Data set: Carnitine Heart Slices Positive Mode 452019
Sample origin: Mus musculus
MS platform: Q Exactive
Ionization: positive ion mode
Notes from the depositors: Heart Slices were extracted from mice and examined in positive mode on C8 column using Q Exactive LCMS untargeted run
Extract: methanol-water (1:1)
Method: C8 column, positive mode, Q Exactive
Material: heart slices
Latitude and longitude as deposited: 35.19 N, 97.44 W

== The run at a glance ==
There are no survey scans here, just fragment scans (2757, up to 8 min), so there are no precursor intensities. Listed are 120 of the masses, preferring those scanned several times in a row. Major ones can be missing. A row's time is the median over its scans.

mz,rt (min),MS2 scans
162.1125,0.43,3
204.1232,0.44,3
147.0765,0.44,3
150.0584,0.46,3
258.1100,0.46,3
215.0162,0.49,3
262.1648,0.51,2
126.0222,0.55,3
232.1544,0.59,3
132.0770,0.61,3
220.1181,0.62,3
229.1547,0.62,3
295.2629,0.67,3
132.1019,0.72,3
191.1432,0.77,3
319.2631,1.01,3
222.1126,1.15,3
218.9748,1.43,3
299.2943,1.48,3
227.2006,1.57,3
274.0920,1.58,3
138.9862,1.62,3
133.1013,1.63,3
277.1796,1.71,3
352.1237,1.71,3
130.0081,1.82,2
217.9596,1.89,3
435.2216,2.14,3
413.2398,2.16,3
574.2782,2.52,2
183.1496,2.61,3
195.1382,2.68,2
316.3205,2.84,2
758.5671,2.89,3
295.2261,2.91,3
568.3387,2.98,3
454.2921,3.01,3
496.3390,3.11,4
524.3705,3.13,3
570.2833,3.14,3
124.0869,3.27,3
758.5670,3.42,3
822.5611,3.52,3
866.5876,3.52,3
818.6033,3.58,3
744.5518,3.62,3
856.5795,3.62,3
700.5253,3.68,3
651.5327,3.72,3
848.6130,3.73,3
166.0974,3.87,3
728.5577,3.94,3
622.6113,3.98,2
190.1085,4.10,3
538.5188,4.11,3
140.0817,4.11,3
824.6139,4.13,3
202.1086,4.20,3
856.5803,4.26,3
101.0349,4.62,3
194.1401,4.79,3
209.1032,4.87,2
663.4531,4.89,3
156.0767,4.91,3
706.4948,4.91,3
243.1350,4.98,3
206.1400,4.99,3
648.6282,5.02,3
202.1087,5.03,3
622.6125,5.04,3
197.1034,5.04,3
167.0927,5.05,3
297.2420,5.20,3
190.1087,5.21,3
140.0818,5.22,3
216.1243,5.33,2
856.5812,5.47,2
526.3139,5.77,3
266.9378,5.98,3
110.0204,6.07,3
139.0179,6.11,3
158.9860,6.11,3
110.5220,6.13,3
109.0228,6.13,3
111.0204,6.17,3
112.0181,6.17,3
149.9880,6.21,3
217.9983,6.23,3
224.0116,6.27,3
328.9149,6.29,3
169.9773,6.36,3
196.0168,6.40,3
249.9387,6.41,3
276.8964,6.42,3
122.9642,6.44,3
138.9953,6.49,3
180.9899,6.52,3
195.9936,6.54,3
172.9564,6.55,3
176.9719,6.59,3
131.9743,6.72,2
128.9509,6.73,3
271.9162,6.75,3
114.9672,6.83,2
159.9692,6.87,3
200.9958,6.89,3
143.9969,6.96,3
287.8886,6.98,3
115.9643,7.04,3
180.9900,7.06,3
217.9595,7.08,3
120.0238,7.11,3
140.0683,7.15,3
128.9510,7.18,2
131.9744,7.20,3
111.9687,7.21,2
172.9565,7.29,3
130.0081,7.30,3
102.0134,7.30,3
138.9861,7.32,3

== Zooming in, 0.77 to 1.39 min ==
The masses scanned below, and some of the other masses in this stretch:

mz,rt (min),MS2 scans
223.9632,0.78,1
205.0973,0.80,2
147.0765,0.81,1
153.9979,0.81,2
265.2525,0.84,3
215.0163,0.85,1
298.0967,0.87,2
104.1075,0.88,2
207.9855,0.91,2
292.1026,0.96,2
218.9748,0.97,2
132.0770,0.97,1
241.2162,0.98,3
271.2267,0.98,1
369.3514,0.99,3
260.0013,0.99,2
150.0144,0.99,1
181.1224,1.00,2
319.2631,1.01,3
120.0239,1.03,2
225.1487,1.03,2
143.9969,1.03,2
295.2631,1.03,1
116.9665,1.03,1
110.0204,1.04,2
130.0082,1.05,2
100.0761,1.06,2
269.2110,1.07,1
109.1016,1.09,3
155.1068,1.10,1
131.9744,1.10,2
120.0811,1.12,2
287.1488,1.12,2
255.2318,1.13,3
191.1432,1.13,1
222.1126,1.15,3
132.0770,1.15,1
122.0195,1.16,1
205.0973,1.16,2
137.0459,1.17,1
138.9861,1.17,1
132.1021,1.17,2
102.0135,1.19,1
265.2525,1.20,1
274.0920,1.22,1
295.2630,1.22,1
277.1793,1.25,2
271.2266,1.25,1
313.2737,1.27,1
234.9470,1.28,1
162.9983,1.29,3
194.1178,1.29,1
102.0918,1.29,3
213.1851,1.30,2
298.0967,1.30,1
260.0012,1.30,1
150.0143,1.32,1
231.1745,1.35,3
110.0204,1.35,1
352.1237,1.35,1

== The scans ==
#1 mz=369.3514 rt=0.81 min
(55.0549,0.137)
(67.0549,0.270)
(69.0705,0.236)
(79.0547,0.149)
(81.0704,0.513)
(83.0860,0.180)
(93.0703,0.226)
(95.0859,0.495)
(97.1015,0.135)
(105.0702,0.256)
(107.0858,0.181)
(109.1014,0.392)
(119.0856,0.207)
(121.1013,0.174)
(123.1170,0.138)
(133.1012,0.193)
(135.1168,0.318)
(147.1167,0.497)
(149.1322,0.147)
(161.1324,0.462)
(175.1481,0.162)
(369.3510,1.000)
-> Ion formula C27H45+; adduct and structure open. Class: Steroids and steroid derivatives.
Peaks: 55.0549: C4H7+ | 67.0549: C5H7+ | 69.0705: C5H9+ | 79.0547: C6H7+ | 81.0704: C6H9+ | 83.0860: C6H11+ | 93.0703: C7H9+ | 95.0859: C7H11+ | 97.1015: C7H13+ | 105.0702: C8H9+ | 107.0858: C8H11+ | 109.1014: C8H13+ | 119.0856: C9H11+ | 121.1013: C9H13+ | 123.1170: C9H15+ | 133.1012: C10H13+ | 135.1168: C10H15+ | 147.1167: C11H15+ | 149.1322: C11H17+ | 161.1324: C12H17+ | 175.1481: C13H19+ | 369.3510: precursor

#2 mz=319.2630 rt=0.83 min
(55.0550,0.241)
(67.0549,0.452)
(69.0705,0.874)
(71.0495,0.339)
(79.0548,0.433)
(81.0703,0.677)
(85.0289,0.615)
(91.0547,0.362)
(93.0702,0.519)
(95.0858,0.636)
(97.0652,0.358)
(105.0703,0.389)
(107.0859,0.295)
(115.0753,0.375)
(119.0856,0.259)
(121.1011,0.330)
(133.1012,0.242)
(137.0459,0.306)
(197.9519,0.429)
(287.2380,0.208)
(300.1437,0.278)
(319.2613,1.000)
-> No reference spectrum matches. No formula scored well. Precursor loses CH4O to 287.2380. Low-mass fragments fit 133.1012 C10H13+, 121.1011 C9H13+, 119.0856 C9H11+, 107.0859 C8H11+, 105.0703 C8H9+, 97.0652 C6H9O+, 95.0858 C7H11+, 93.0702 C7H9+, 91.0547 C7H7+, 85.0289 C4H5O2+, 81.0703 C6H9+, 79.0548 C6H7+, 71.0495 C4H7O+, 69.0705 C5H9+, 67.0549 C5H7+, 55.0550 C4H7+.

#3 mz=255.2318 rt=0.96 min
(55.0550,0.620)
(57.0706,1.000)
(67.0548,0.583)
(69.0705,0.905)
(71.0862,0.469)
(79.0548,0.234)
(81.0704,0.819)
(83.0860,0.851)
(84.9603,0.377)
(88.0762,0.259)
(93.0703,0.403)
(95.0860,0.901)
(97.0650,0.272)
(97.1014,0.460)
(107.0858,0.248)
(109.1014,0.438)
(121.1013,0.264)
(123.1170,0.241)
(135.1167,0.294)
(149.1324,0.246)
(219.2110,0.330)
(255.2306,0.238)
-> Ion formula C16H31O2+; adduct and structure open.
Peaks: 55.0550: C4H7+ | 57.0706: C4H9+ | 67.0548: C5H7+ | 69.0705: C5H9+ | 71.0862: C5H11+ | 79.0548: C6H7+ | 81.0704: C6H9+ | 83.0860: C6H11+ | 93.0703: C7H9+ | 95.0860: C7H11+ | 97.0650: C6H9O+ | 97.1014: C7H13+ | 107.0858: C8H11+ | 109.1014: C8H13+ | 121.1013: C9H13+ | 123.1170: C9H15+ | 135.1167: C10H15+ | 219.2110: C16H27+ (loss of 2 H2O) | 255.2306: precursor

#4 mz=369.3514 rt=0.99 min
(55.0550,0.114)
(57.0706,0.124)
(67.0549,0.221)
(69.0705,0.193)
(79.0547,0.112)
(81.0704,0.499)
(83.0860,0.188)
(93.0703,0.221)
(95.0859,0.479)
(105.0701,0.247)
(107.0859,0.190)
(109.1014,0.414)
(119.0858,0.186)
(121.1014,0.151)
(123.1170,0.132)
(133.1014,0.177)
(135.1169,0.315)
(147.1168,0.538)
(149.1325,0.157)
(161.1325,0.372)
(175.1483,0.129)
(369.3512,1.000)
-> Ion formula C27H45+; adduct and structure open. Class: Steroids and steroid derivatives.
Peaks: 55.0550: C4H7+ | 57.0706: C4H9+ | 67.0549: C5H7+ | 69.0705: C5H9+ | 79.0547: C6H7+ | 81.0704: C6H9+ | 83.0860: C6H11+ | 93.0703: C7H9+ | 95.0859: C7H11+ | 105.0701: C8H9+ | 107.0859: C8H11+ | 109.1014: C8H13+ | 119.0858: C9H11+ | 121.1014: C9H13+ | 123.1170: C9H15+ | 133.1014: C10H13+ | 135.1169: C10H15+ | 147.1168: C11H15+ | 149.1325: C11H17+ | 161.1325: C12H17+ | 175.1483: C13H19+ | 369.3512: precursor

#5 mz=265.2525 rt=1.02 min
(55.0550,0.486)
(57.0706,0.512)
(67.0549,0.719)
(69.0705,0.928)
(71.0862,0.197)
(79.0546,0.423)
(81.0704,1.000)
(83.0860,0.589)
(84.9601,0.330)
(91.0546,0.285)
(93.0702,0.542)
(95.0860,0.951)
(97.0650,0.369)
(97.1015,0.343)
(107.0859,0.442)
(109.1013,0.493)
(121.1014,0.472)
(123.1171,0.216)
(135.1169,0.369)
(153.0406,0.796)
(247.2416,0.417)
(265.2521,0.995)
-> Ion formula C18H33O+; adduct and structure open. Class: Fatty Acyls.
Peaks: 55.0550: C4H7+ | 57.0706: C4H9+ | 67.0549: C5H7+ | 69.0705: C5H9+ | 71.0862: C5H11+ | 79.0546: C6H7+ | 81.0704: C6H9+ | 83.0860: C6H11+ | 91.0546: C7H7+ | 93.0702: C7H9+ | 95.0860: C7H11+ | 97.0650: C6H9O+ | 97.1015: C7H13+ | 107.0859: C8H11+ | 109.1013: C8H13+ | 121.1014: C9H13+ | 123.1171: C9H15+ | 135.1169: C10H15+ | 247.2416: C18H31+ (loss of H2O) | 265.2521: precursor

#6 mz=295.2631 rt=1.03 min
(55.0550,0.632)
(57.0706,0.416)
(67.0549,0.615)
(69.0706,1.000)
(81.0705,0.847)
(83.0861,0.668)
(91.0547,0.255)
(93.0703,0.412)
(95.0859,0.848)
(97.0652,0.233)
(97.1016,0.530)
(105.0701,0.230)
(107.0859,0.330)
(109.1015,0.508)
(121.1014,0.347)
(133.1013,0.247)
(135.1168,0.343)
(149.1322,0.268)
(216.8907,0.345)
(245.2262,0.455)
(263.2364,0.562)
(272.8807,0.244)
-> Ion formula C19H35O2+; adduct and structure open. Class: Fatty Acyls.
Peaks: 55.0550: C4H7+ | 57.0706: C4H9+ | 67.0549: C5H7+ | 69.0706: C5H9+ | 81.0705: C6H9+ | 83.0861: C6H11+ | 91.0547: C7H7+ | 93.0703: C7H9+ | 95.0859: C7H11+ | 97.0652: C6H9O+ | 97.1016: C7H13+ | 105.0701: C8H9+ | 107.0859: C8H11+ | 109.1015: C8H13+ | 121.1014: C9H13+ | 133.1013: C10H13+ | 135.1168: C10H15+ | 149.1322: C11H17+ | 245.2262: C18H29+ | 263.2364: C18H31O+ (loss of CH4O)

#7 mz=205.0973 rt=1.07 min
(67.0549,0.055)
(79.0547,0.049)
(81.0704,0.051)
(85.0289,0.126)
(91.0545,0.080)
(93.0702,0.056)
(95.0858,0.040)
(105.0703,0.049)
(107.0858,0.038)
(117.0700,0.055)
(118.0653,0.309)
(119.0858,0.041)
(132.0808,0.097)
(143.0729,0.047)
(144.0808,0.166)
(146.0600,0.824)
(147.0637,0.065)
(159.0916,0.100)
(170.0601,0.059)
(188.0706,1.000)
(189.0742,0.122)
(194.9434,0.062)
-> Tentative: Tryptophan (C11H12N2O2, [M+H]+), NC(Cc1c[nH]c2ccccc12)C(=O)O, or a close isomer. Ambiguous: O=C(O)CNCc1c[nH]c2ccccc12 fits too.
Peaks: 91.0545: C7H7+ | 117.0700: C9H9+ (loss of C2H4N2O2) | 118.0653: C8H8N+ (loss of C3H5NO2) | 132.0808: C9H10N+ (loss of C2H3NO2) | 144.0808: C10H10N+ (loss of CH3NO2) | 146.0600: C9H8NO+ (loss of C2H5NO) | 159.0916: C10H11N2+ (loss of CH2O2) | 170.0601: C11H8NO+ (loss of H2O + NH3) | 188.0706: C11H10NO2+ (loss of NH3)

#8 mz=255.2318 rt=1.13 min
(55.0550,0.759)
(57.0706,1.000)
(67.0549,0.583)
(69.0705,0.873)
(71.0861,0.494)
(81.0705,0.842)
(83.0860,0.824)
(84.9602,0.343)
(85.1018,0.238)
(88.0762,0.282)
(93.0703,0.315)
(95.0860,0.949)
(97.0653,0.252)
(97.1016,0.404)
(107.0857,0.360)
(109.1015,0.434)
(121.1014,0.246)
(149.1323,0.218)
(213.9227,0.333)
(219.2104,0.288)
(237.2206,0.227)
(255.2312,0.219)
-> Ion formula C16H31O2+; adduct and structure open. Class: Fatty Acyls.
Peaks: 55.0550: C4H7+ | 57.0706: C4H9+ | 67.0549: C5H7+ | 69.0705: C5H9+ | 71.0861: C5H11+ | 81.0705: C6H9+ | 83.0860: C6H11+ | 85.1018: C6H13+ | 93.0703: C7H9+ | 95.0860: C7H11+ | 97.0653: C6H9O+ | 97.1016: C7H13+ | 107.0857: C8H11+ | 109.1015: C8H13+ | 121.1014: C9H13+ | 219.2104: C16H27+ (loss of 2 H2O) | 255.2312: precursor

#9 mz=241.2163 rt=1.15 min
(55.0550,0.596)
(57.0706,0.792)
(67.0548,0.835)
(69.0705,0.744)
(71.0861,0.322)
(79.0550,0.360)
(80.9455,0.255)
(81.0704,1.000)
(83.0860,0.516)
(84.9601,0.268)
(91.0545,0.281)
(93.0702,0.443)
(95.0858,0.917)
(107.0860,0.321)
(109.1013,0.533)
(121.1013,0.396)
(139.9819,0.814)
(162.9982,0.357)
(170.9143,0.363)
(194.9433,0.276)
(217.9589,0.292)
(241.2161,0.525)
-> Ion formula C15H29O2+; adduct and structure open.
Peaks: 55.0550: C4H7+ | 57.0706: C4H9+ | 67.0548: C5H7+ | 69.0705: C5H9+ | 71.0861: C5H11+ | 79.0550: C6H7+ | 81.0704: C6H9+ | 83.0860: C6H11+ | 91.0545: C7H7+ | 93.0702: C7H9+ | 95.0858: C7H11+ | 107.0860: C8H11+ | 109.1013: C8H13+ | 121.1013: C9H13+ | 241.2161: precursor

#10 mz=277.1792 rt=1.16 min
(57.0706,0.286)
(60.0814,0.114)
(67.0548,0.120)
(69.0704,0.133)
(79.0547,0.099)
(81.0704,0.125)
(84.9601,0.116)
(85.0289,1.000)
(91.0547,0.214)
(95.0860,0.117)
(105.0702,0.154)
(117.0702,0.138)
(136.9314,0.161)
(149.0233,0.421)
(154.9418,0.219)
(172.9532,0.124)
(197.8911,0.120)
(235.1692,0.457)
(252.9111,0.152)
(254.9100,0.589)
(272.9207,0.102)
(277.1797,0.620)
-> Ion formula C17H25O3+; adduct and structure open.
Peaks: 57.0706: C4H9+ | 67.0548: C5H7+ | 69.0704: C5H9+ | 79.0547: C6H7+ | 81.0704: C6H9+ | 85.0289: C4H5O2+ | 91.0547: C7H7+ | 95.0860: C7H11+ | 105.0702: C8H9+ | 117.0702: C9H9+ | 149.0233: C8H5O3+ | 235.1692: C15H23O2+ (loss of C2H2O) | 277.1797: precursor

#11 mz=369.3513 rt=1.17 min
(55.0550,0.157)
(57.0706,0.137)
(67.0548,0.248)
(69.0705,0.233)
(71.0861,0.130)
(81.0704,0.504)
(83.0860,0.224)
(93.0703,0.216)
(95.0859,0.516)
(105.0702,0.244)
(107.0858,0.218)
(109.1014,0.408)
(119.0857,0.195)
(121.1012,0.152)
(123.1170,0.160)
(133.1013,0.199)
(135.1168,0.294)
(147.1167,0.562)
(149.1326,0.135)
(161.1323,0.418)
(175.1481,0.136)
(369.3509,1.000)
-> Ion formula C27H45+; adduct and structure open. Class: Steroids and steroid derivatives.
Peaks: 55.0550: C4H7+ | 57.0706: C4H9+ | 67.0548: C5H7+ | 69.0705: C5H9+ | 71.0861: C5H11+ | 81.0704: C6H9+ | 83.0860: C6H11+ | 93.0703: C7H9+ | 95.0859: C7H11+ | 105.0702: C8H9+ | 107.0858: C8H11+ | 109.1014: C8H13+ | 119.0857: C9H11+ | 121.1012: C9H13+ | 123.1170: C9H15+ | 133.1013: C10H13+ | 135.1168: C10H15+ | 147.1167: C11H15+ | 149.1326: C11H17+ | 161.1323: C12H17+ | 175.1481: C13H19+ | 369.3509: precursor

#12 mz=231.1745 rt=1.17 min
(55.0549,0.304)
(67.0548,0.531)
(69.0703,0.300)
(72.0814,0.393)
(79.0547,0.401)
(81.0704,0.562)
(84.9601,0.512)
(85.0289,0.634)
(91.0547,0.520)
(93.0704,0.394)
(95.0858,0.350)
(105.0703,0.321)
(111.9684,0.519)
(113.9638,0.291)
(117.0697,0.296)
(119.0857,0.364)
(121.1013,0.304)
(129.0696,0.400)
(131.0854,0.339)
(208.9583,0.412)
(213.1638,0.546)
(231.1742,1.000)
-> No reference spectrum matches. No formula scored well. Precursor loses H2O to 213.1638. Low-mass fragments fit 131.0854 C10H11+, 129.0696 C10H9+, 121.1013 C9H13+, 119.0857 C9H11+, 117.0697 C9H9+, 105.0703 C8H9+, 95.0858 C7H11+, 93.0704 C7H9+, 91.0547 C7H7+, 81.0704 C6H9+, 79.0547 C6H7+, 69.0703 C5H9+, 67.0548 C5H7+, 55.0549 C4H7+.

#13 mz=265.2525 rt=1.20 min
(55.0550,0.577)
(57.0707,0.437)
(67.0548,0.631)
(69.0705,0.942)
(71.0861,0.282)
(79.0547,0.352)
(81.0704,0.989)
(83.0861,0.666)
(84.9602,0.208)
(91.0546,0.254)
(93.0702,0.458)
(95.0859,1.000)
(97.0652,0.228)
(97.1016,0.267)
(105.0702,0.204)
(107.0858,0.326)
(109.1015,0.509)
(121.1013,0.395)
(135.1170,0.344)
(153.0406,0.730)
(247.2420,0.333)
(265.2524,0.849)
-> Ion formula C18H33O+; adduct and structure open. Class: Fatty Acyls.
Peaks: 55.0550: C4H7+ | 57.0707: C4H9+ | 67.0548: C5H7+ | 69.0705: C5H9+ | 71.0861: C5H11+ | 79.0547: C6H7+ | 81.0704: C6H9+ | 83.0861: C6H11+ | 91.0546: C7H7+ | 93.0702: C7H9+ | 95.0859: C7H11+ | 97.0652: C6H9O+ | 97.1016: C7H13+ | 105.0702: C8H9+ | 107.0858: C8H11+ | 109.1015: C8H13+ | 121.1013: C9H13+ | 135.1170: C10H15+ | 247.2420: C18H31+ (loss of H2O) | 265.2524: precursor

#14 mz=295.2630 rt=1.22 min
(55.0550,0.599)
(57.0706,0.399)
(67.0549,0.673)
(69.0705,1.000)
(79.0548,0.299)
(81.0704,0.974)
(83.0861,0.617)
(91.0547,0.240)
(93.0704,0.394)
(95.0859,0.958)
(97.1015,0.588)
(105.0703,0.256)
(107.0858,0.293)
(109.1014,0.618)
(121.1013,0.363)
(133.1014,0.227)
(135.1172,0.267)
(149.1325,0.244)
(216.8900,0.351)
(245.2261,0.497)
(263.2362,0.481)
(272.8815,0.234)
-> A weak lead: FA 18:1;O methyl ester, C19H36O3, [M+H-H2O]+.
Peaks: 55.0550: C4H7+ | 57.0706: C4H9+ | 67.0549: C5H7+ | 69.0705: C5H9+ | 79.0548: C6H7+ | 81.0704: C6H9+ | 83.0861: C6H11+ | 91.0547: C7H7+ | 93.0704: C7H9+ | 95.0859: C7H11+ | 97.1015: C7H13+ | 105.0703: C8H9+ | 107.0858: C8H11+ | 109.1014: C8H13+ | 121.1013: C9H13+ | 133.1014: C10H13+ | 135.1172: C10H15+ | 149.1325: C11H17+ | 245.2261: C18H29+

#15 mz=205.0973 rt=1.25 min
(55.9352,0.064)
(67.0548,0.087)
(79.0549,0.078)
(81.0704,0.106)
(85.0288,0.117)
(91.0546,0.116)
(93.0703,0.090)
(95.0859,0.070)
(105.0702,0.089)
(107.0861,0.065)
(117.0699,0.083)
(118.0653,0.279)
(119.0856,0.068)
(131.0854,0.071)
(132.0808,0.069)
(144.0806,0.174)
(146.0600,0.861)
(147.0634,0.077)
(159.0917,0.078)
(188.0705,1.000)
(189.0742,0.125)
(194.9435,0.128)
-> [M+H]+ of C11H12N2O2. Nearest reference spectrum Tryptophan, NC(Cc1c[nH]c2ccccc12)C(=O)O; the fit is partial, so an isomer is as likely. Could also be O=C(O)CNCc1c[nH]c2ccccc12. Belongs to Organoheterocyclic compounds > Indoles and derivatives.
Peaks: 91.0546: C7H7+ | 117.0699: C9H9+ (loss of C2H4N2O2) | 118.0653: C8H8N+ (loss of C3H5NO2) | 132.0808: C9H10N+ (loss of C2H3NO2) | 144.0806: C10H10N+ (loss of CH3NO2) | 146.0600: C9H8NO+ (loss of C2H5NO) | 159.0917: C10H11N2+ (loss of CH2O2) | 188.0705: C11H10NO2+ (loss of NH3)

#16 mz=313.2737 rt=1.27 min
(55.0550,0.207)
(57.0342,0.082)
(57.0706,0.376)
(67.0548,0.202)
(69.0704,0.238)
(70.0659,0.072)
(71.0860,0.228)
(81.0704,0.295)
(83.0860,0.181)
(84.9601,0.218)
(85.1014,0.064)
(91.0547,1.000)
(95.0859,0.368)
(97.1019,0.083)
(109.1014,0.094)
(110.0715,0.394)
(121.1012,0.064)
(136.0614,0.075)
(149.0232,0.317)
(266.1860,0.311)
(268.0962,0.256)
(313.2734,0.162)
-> Ion formula C19H37O3+; adduct and structure open. This scan alone may not settle the call.
Peaks: 55.0550: C4H7+ | 57.0342: C3H5O+ | 57.0706: C4H9+ | 67.0548: C5H7+ | 69.0704: C5H9+ | 71.0860: C5H11+ | 81.0704: C6H9+ | 83.0860: C6H11+ | 85.1014: C6H13+ | 91.0547: C7H7+ | 95.0859: C7H11+ | 97.1019: C7H13+ | 109.1014: C8H13+ | 121.1012: C9H13+ | 313.2734: precursor

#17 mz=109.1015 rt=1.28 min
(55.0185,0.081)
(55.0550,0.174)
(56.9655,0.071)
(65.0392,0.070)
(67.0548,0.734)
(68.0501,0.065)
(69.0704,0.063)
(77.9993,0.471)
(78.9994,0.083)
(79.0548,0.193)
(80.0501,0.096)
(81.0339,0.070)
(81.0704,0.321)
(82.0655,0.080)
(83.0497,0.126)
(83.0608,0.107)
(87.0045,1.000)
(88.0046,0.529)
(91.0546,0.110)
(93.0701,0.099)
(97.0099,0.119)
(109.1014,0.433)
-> Ion formula probably C8H13+. This scan alone may not settle the call. Some main peaks are unassigned, so the spectrum may be mixed.

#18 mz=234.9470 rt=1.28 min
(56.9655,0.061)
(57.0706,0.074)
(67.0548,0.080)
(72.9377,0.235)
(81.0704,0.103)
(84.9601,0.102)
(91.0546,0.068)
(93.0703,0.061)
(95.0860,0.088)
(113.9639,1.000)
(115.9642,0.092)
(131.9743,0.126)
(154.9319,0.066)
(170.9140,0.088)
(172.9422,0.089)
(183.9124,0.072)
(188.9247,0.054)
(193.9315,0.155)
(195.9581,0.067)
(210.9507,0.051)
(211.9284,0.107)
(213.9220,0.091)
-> Likely inorganic or metal-containing ion.

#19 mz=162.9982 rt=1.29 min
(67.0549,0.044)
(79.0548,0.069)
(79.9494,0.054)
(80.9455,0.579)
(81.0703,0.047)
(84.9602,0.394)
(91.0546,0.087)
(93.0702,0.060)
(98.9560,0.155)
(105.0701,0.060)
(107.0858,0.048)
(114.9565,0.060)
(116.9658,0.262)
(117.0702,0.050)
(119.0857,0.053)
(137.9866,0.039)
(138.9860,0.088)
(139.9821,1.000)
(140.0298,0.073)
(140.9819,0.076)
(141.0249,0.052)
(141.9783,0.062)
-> Likely inorganic or metal-containing ion.

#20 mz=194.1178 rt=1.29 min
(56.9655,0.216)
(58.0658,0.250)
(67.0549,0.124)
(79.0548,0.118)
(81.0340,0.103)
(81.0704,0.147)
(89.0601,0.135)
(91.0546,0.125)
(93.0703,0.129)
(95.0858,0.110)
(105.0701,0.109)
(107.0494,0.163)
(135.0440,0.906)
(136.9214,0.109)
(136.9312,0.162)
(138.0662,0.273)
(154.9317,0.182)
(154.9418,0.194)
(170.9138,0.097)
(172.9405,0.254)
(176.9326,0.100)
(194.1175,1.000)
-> C11H16NO2+; most likely C11H15NO2 as [M+H]+. No structure assigned.
Peaks: 58.0658: C3H8N+ | 67.0549: C5H7+ | 79.0548: C6H7+ | 81.0340: C5H5O+ | 81.0704: C6H9+ | 91.0546: C7H7+ | 93.0703: C7H9+ | 95.0858: C7H11+ (loss of C4H5NO2) | 105.0701: C8H9+ (loss of C3H7NO2) | 107.0494: C7H7O+ (loss of C4H9NO) | 135.0440: C8H7O2+ (loss of C3H9N) | 194.1175: precursor

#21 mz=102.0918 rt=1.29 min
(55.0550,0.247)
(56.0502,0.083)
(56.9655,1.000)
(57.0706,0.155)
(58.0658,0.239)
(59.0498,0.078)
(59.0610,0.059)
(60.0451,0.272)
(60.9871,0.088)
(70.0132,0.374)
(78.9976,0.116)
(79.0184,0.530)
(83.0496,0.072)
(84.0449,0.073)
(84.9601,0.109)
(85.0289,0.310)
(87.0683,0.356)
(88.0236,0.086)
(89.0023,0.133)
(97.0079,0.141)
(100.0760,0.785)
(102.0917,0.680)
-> Ion formula probably C5H12NO+.

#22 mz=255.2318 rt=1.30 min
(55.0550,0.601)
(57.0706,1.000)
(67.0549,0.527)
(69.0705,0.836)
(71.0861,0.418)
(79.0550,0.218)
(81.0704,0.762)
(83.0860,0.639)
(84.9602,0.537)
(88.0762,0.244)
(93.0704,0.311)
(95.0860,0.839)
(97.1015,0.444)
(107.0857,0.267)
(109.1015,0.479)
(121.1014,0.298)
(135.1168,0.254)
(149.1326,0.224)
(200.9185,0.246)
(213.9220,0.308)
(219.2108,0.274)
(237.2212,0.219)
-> Ion formula C16H31O2+; adduct and structure open.
Peaks: 55.0550: C4H7+ | 57.0706: C4H9+ | 67.0549: C5H7+ | 69.0705: C5H9+ | 71.0861: C5H11+ | 79.0550: C6H7+ | 81.0704: C6H9+ | 83.0860: C6H11+ | 93.0704: C7H9+ | 95.0860: C7H11+ | 97.1015: C7H13+ | 107.0857: C8H11+ | 109.1015: C8H13+ | 121.1014: C9H13+ | 135.1168: C10H15+ | 219.2108: C16H27+ (loss of 2 H2O) | 237.2212: C16H29O+ (loss of H2O)

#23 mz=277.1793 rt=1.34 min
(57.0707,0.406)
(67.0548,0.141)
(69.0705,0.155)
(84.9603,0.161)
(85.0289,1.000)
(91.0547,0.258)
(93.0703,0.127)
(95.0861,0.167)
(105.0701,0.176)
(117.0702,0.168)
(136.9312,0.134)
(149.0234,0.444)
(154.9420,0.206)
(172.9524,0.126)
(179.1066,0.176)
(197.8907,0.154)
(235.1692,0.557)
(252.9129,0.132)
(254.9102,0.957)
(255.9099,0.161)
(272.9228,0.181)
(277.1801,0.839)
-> Ion formula C17H25O3+; adduct and structure open.
Peaks: 57.0707: C4H9+ | 67.0548: C5H7+ | 69.0705: C5H9+ | 85.0289: C4H5O2+ | 91.0547: C7H7+ | 93.0703: C7H9+ | 95.0861: C7H11+ | 105.0701: C8H9+ | 117.0702: C9H9+ | 149.0234: C8H5O3+ | 179.1066: C11H15O2+ (loss of C6H10O) | 235.1692: C15H23O2+ (loss of C2H2O) | 277.1801: precursor

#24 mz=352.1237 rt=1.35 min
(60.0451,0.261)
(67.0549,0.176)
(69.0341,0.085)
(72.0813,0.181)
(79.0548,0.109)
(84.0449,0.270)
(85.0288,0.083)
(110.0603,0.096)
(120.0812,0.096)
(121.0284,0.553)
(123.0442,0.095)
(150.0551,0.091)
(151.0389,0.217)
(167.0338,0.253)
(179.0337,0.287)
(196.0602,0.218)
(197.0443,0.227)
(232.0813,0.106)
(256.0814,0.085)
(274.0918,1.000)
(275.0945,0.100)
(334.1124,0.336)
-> C13H22NO10+; most likely C13H21NO10 as [M+H]+. No structure assigned. Class: Organooxygen compounds.
Chance of each structure for C13H21NO10 [M+H]+: N-Acetyl-9-O-acetylneuraminic acid, CC(=O)NC1C(O)CC(O)(C(=O)O)OC1C(O)C(O)COC(C)=O (28%) | CC(=O)NC1C(OC(C)=O)CC(O)(C(=O)O)OC1C(O)C(O)CO (12%) | 7-O-Acetyl-N-acetylneuraminic acid, CC(=O)NC1C(O)CC(O)(C(=O)O)OC1C(OC(C)=O)C(O)CO (7%) | CC(=O)NC1C(O)CC(OC(C)=O)(C(=O)O)OC1C(O)C(O)CO (4%) | CC(=O)N(C(C)=O)C1C(O)CC(O)(C(=O)O)OC1C(O)C(O)CO (3%) | not listed (46%)
Peaks: 60.0451: C2H6NO+ | 67.0549: C5H7+ | 69.0341: C4H5O+ | 72.0813: C4H10N+ | 79.0548: C6H7+ | 84.0449: C4H6NO+ | 85.0288: C4H5O2+ | 110.0603: C6H8NO+ | 120.0812: C8H10N+ | 121.0284: C7H5O2+ | 123.0442: C7H7O2+ | 150.0551: C8H8NO2+ | 151.0389: C8H7O3+ | 167.0338: C8H7O4+ | 179.0337: C9H7O4+ | 232.0813: C9H14NO6+ | 256.0814: C11H14NO6+ | 274.0918: C11H16NO7+ (loss of C2H6O3)

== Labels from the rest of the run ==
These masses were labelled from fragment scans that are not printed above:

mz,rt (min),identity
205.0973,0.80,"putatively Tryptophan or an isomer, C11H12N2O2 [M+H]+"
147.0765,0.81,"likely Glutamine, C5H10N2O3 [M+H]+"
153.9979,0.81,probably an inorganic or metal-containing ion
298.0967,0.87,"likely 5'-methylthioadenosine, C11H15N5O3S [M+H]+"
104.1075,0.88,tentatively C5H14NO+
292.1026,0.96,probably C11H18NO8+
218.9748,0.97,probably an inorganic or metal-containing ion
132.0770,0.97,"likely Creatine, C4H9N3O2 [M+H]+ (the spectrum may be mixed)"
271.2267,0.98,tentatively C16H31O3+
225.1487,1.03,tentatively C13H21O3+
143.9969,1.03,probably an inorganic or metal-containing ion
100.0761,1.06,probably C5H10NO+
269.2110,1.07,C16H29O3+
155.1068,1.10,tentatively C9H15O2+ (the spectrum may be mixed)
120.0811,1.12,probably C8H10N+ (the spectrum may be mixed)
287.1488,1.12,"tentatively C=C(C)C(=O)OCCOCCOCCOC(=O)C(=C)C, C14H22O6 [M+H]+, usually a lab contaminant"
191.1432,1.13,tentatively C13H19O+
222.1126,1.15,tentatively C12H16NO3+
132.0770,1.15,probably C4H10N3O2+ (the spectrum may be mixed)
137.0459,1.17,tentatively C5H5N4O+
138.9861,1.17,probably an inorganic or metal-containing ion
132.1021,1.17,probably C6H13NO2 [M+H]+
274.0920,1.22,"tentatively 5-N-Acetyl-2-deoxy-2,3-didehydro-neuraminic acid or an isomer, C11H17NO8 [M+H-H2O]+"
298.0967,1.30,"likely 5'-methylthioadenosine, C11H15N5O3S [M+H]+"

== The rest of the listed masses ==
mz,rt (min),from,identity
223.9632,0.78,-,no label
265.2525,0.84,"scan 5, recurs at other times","C18H33O+ (perhaps background, or a peak's tail)"
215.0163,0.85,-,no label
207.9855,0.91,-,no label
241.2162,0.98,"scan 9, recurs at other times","C15H29O2+ (perhaps background, or a peak's tail)"
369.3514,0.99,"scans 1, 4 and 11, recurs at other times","C27H45+ (perhaps background, or a peak's tail)"
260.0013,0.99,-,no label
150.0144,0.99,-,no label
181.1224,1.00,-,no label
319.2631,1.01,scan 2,no label
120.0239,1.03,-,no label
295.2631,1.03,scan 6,C19H35O2+
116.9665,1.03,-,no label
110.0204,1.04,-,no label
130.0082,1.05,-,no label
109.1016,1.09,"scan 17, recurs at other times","tentatively C8H13+ (the spectrum may be mixed) (perhaps background, or a peak's tail)"
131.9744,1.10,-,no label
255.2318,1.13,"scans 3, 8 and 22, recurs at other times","C16H31O2+ (perhaps background, or a peak's tail)"
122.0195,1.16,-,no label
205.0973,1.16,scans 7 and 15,"tentatively Tryptophan or an isomer, C11H12N2O2 [M+H]+"
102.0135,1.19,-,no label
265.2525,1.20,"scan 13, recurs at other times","C18H33O+ (perhaps background, or a peak's tail)"
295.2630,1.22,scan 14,"tentatively FA 18:1;O methyl ester, C19H36O3 [M+H-H2O]+"
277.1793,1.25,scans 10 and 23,C17H25O3+
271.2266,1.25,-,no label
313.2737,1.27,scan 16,probably C19H37O3+
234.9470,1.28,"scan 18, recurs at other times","probably an inorganic or metal-containing ion (perhaps background, or a peak's tail)"
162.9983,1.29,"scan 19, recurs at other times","probably an inorganic or metal-containing ion (perhaps background, or a peak's tail)"
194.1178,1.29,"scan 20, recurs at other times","probably C11H15NO2 [M+H]+ (perhaps background, or a peak's tail)"
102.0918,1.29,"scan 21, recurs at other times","tentatively C5H12NO+ (perhaps background, or a peak's tail)"
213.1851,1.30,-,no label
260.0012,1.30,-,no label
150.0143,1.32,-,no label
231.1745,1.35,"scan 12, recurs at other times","no label (perhaps background, or a peak's tail)"
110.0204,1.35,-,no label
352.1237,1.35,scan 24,probably C13H21NO10 [M+H]+